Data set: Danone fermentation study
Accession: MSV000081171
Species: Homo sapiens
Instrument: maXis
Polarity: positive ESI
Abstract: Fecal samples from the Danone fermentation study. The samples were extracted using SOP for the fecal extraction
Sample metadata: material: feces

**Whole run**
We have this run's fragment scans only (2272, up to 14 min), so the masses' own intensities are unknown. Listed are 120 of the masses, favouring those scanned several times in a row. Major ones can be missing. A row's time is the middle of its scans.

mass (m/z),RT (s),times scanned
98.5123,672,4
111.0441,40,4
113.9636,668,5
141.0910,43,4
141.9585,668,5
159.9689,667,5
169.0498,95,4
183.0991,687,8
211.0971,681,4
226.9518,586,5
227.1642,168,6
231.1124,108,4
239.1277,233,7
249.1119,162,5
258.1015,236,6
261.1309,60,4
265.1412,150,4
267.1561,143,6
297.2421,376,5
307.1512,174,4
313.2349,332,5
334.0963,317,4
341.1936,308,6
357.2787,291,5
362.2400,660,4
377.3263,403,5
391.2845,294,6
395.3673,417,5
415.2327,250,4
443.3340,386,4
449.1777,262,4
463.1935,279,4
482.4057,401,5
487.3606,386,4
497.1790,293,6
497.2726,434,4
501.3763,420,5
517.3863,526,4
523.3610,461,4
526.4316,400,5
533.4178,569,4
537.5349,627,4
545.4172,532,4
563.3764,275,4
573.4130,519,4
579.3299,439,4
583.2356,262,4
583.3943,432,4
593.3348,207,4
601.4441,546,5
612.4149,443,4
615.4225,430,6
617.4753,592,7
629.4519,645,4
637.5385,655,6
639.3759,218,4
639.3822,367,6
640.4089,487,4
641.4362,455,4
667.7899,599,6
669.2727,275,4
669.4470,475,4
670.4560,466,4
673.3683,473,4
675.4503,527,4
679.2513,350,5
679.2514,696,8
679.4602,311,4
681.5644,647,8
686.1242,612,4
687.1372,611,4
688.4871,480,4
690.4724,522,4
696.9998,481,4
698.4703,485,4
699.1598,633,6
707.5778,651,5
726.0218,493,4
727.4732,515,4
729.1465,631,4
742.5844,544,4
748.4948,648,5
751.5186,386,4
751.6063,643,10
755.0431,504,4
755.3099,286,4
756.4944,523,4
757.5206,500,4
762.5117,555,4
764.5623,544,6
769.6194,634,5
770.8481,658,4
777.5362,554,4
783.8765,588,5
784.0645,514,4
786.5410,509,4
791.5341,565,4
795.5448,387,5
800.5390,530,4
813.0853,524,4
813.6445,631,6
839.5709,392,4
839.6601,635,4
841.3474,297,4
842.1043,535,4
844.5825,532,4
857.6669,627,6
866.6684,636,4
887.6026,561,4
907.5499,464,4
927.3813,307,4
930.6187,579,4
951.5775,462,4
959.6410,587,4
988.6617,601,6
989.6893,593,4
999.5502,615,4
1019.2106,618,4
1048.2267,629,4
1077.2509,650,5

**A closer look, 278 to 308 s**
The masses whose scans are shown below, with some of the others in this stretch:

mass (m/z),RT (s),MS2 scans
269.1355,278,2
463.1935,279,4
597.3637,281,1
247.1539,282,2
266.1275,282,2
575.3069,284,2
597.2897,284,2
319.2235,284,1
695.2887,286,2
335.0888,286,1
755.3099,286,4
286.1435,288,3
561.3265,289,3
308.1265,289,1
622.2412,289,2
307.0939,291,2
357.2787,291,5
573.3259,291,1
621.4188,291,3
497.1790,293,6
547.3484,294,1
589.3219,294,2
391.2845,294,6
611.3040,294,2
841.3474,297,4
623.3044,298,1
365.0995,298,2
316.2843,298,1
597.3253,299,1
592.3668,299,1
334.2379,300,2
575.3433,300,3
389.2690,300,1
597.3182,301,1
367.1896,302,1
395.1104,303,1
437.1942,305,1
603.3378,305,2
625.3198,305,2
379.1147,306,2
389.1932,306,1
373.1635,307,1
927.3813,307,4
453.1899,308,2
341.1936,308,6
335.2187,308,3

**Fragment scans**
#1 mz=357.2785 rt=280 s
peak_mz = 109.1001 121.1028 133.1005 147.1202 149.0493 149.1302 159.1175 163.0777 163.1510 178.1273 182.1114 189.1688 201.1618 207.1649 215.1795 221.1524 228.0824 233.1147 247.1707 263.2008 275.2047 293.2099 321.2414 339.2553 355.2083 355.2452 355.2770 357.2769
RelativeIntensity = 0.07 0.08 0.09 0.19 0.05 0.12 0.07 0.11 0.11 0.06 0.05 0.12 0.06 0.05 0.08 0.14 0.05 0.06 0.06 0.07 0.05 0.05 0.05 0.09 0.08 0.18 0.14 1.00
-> Ion formula probably C24H37O2+.

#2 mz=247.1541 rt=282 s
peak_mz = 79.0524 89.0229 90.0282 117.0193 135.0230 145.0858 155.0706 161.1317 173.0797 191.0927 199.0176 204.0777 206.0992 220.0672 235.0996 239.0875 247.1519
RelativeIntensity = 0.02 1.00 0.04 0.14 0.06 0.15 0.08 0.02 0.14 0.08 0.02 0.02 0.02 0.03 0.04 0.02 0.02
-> C12H23O5+; most likely C12H22O5 as [M+H]+. No structure assigned. This scan alone may not settle the call.
Structure candidates for C12H22O5 [M+H]+, most likely first: dibutyl (s)-malate, CCCCOC(=O)CC(O)C(=O)OCCCC, p=0.17; butyl 2-(2-butoxy-2-oxoethoxy)acetate, CCCCOC(=O)COCC(=O)OCCCC, p=0.05; something else, p=0.78

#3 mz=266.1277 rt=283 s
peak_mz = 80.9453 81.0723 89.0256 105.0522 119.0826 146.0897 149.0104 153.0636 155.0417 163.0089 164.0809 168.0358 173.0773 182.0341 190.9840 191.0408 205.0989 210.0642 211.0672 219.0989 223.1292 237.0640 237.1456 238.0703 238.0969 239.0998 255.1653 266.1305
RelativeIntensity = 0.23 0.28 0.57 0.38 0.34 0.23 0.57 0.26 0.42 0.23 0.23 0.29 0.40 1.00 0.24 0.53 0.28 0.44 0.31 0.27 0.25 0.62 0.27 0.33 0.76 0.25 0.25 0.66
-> Mass differences fit C2H4 to 238.0969, C4H8 to 210.0642.

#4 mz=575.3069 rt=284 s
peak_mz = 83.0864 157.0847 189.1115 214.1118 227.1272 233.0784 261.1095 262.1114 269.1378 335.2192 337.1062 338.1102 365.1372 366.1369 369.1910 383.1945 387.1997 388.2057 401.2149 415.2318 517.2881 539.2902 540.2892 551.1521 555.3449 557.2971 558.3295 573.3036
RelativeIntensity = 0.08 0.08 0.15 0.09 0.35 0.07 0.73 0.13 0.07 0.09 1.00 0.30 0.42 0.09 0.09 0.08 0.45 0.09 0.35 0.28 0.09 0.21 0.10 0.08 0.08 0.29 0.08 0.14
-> Mass differences fit H2O to 557.2971. Ion formula probably C28H47O12+. This scan alone may not settle the call. Some main peaks are unassigned, so the spectrum may be mixed.

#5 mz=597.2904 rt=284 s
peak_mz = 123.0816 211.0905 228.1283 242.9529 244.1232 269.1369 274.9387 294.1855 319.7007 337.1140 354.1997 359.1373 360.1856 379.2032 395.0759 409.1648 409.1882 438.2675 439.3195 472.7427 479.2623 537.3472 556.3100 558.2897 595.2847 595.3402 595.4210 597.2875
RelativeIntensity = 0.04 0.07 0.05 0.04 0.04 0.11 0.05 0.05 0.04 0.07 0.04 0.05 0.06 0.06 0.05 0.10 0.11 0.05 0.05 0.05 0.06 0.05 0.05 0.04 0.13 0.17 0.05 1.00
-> Ion formula probably C28H46NaO12+. This ion alone may not settle the call.

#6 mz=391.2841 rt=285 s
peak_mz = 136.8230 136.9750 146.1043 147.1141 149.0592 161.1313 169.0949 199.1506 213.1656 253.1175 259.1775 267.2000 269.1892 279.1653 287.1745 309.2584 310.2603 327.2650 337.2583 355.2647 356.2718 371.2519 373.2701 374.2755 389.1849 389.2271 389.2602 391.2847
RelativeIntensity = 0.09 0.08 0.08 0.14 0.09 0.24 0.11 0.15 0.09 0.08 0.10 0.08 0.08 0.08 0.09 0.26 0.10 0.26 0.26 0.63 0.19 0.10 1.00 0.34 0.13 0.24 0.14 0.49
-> The ion is C24H39O4+.

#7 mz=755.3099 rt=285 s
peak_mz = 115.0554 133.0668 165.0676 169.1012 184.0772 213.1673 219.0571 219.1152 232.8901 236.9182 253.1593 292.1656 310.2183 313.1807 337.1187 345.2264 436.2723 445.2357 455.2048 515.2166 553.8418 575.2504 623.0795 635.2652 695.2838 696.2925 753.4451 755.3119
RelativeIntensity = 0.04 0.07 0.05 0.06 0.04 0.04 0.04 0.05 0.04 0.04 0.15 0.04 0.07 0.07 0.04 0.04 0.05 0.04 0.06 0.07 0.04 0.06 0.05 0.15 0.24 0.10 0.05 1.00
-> The ion is C34H52NaO17+. This scan alone may not settle the call.

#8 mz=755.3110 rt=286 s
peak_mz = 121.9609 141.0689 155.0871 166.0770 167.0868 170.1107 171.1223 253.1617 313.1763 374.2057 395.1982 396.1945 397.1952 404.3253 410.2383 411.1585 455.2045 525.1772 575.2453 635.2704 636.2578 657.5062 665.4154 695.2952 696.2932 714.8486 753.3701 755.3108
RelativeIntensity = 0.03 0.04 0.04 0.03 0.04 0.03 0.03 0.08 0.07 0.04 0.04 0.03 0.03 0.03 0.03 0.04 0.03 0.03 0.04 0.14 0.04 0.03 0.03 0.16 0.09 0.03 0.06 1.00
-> Mass differences fit C6H12O6 to 575.2453. The ion is C34H52NaO17+. This scan alone may not settle the call.

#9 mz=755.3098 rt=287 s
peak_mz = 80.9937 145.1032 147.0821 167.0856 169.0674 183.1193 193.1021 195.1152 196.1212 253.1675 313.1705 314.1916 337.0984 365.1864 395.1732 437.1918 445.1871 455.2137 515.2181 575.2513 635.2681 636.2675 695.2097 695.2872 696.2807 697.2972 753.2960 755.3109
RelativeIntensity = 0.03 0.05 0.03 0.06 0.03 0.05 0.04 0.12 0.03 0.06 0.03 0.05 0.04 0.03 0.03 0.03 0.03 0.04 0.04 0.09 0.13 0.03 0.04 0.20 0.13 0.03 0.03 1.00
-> Mass differences fit C2H4O2 to 695.2872. The ion is C34H52NaO17+. This scan alone may not settle the call.

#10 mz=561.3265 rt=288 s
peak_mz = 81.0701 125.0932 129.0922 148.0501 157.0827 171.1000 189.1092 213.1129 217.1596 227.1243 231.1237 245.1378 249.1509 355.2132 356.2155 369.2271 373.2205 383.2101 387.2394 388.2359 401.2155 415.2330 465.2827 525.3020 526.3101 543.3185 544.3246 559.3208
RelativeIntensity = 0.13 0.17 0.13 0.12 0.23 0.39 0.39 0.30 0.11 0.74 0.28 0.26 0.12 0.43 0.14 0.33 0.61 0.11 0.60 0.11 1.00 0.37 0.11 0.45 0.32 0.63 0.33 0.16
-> Low-mass fragments fit 81.0701 C6H9+.

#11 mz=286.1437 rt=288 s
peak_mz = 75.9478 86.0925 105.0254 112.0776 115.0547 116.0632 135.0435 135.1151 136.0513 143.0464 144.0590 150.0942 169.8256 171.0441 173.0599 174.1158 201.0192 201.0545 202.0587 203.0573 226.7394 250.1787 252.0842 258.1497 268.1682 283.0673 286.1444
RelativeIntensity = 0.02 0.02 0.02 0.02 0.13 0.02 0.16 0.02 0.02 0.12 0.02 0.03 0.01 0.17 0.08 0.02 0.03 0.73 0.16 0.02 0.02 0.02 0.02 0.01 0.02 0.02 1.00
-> The ion is C17H20NO3+. Likely class: Benzodioxoles. This scan alone may not settle the call.

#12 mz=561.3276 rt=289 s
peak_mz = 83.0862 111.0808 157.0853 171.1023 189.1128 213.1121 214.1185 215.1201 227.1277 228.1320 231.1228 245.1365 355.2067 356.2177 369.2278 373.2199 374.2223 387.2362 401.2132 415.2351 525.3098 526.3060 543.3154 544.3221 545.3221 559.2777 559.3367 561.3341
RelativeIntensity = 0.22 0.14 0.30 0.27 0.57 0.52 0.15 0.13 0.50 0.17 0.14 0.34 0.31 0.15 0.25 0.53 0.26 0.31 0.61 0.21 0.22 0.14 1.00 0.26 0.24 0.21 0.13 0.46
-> Mass differences fit H2O to 543.3154. Ion formula probably C28H49O11+.

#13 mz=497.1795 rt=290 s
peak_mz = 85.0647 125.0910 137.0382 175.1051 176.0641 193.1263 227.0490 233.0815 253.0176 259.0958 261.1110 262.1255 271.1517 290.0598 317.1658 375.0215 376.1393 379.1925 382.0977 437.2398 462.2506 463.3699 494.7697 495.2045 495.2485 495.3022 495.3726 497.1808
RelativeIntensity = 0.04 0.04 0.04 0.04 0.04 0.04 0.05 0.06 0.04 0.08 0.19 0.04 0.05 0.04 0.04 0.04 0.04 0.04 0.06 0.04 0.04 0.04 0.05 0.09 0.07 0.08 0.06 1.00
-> Ion formula probably C25H30NaO9+. This scan alone may not settle the call.

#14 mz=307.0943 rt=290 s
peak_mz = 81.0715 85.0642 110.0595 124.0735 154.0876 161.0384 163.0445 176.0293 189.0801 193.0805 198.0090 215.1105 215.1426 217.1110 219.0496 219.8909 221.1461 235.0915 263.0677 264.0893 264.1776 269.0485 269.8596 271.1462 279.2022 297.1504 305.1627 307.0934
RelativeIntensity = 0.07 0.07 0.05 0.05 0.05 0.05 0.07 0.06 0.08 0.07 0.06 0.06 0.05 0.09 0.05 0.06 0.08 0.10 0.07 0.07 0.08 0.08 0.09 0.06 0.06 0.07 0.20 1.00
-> Ion formula probably C17H16NaO4+. This scan alone may not settle the call.

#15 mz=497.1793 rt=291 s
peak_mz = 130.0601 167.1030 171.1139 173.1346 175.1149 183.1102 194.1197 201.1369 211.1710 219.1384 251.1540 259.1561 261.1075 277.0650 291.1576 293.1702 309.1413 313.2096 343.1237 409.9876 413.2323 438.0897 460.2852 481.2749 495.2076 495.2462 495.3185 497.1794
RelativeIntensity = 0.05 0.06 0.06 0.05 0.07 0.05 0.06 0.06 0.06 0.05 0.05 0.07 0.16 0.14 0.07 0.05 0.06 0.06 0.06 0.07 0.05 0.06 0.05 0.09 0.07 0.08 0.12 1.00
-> Ion formula probably C25H30NaO9+. This scan alone may not settle the call.

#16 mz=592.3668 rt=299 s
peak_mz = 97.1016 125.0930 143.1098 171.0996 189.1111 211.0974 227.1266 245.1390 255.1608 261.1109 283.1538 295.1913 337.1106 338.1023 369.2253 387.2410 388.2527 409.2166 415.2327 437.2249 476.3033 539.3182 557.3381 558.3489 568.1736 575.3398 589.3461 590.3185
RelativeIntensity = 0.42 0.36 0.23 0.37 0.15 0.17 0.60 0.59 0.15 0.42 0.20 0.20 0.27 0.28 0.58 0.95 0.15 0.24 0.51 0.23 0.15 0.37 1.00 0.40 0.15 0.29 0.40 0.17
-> Mass differences fit NH3 to 575.3398. The ion is C29H54NO11+. This scan alone may not settle the call.

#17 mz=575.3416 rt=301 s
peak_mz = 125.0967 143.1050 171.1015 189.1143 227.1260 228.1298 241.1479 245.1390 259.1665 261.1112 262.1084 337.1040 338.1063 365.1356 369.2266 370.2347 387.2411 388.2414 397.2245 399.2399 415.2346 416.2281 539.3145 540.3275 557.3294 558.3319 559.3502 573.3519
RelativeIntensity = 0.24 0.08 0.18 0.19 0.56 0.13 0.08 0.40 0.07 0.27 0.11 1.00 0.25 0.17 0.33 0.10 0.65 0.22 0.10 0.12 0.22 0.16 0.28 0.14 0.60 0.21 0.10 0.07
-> Mass differences fit H2O to 557.3294. Ion formula probably C29H51O11+. This scan alone may not settle the call.

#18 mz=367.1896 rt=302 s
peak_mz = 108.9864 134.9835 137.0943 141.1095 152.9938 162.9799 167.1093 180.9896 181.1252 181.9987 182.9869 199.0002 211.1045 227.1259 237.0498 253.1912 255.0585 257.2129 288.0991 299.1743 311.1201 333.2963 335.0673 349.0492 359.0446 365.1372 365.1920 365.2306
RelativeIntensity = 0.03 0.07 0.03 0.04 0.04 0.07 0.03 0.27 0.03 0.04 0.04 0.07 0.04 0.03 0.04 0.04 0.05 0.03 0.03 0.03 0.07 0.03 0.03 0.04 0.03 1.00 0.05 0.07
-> Ion formula probably C16H32O7P+. This scan alone may not settle the call. Some main peaks are unassigned, so the spectrum may be mixed.

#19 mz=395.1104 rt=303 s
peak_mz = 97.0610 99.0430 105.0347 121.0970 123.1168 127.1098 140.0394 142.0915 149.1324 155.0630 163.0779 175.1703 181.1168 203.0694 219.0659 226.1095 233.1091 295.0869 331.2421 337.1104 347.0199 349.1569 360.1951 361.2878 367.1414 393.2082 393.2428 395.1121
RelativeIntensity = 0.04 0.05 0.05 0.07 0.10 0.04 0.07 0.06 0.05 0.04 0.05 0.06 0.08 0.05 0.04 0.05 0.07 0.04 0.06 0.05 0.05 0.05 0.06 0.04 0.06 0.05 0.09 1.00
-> Ion formula probably C20H20NaO7+. This scan alone may not settle the call.

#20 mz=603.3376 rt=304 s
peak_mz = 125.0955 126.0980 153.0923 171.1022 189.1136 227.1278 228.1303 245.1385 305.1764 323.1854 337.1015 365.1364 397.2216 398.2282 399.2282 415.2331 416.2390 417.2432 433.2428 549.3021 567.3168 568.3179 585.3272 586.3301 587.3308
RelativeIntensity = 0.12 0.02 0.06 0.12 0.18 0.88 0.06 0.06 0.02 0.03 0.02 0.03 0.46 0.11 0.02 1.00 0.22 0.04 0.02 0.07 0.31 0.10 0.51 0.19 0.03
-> Mass differences fit H2O to 585.3272, 2 H2O to 567.3168. Ion formula probably C30H51O12+.

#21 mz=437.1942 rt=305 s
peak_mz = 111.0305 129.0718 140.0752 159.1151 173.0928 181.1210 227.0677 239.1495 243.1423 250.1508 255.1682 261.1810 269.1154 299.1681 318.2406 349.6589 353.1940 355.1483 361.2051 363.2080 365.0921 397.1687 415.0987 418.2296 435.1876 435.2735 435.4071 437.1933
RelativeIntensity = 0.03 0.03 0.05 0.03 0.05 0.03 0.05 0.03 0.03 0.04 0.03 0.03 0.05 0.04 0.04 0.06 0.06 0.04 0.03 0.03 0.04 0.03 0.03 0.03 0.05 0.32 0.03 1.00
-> Ion formula probably C24H30NaO6+. This scan alone may not settle the call.

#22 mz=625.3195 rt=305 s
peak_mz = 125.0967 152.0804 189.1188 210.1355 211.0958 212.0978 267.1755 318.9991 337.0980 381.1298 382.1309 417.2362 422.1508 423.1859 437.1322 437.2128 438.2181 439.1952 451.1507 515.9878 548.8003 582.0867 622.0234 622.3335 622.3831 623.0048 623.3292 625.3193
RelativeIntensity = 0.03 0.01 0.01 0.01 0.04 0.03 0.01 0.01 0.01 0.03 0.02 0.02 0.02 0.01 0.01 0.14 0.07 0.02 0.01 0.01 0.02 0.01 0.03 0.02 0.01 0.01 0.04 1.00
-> Ion formula probably C30H50NaO12+. This scan alone may not settle the call.

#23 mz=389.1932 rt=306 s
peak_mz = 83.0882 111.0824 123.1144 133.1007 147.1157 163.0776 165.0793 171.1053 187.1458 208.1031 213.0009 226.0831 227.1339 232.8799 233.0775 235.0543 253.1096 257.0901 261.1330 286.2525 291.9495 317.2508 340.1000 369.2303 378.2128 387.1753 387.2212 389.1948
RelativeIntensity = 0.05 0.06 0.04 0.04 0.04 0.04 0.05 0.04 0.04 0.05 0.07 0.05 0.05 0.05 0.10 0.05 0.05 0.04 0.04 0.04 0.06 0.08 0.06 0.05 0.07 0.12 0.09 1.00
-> Ion formula probably C20H30NaO6+.

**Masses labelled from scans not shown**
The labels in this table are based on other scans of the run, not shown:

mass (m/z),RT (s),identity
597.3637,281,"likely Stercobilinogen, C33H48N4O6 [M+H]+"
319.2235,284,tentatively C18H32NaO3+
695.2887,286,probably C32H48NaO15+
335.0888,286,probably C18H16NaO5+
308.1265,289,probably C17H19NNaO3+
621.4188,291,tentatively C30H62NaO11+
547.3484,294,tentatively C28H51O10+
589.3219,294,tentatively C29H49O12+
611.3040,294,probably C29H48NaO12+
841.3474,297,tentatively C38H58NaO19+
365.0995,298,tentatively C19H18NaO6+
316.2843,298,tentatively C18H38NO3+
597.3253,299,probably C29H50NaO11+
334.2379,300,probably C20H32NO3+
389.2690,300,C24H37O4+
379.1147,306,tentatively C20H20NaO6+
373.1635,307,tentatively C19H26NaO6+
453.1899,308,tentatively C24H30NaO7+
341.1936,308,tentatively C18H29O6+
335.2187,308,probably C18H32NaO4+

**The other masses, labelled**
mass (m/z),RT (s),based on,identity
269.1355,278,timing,probably [M+Na]+ of the molecule that gives 247.1539 (C12H22O5)
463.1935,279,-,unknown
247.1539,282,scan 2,probably C12H22O5 [M+H]+
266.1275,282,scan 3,unknown
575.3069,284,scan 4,tentatively C28H47O12+ (the spectrum may be mixed)
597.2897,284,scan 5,tentatively C28H46NaO12+
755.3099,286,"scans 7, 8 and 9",probably C34H52NaO17+
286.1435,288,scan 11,probably C17H20NO3+
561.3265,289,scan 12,tentatively C28H49O11+
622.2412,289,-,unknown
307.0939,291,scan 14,tentatively C17H16NaO4+
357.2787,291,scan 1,tentatively C24H37O2+
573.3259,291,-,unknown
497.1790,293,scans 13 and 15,tentatively C25H30NaO9+
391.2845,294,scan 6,probably C24H39O4+
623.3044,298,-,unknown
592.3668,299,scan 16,probably C29H54NO11+
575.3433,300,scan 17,tentatively C29H51O11+
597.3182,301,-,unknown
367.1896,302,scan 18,tentatively C16H32O7P+ (the spectrum may be mixed)
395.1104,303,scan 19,tentatively C20H20NaO7+
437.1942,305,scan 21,tentatively C24H30NaO6+
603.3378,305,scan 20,tentatively C30H51O12+
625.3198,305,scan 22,tentatively C30H50NaO12+
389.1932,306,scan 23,tentatively C20H30NaO6+
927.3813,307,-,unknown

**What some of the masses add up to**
- At 282 s, 2 masses probably come from one molecule, C12H22O5: 247.1539 [M+H]+ and 269.1355 [M+Na]+.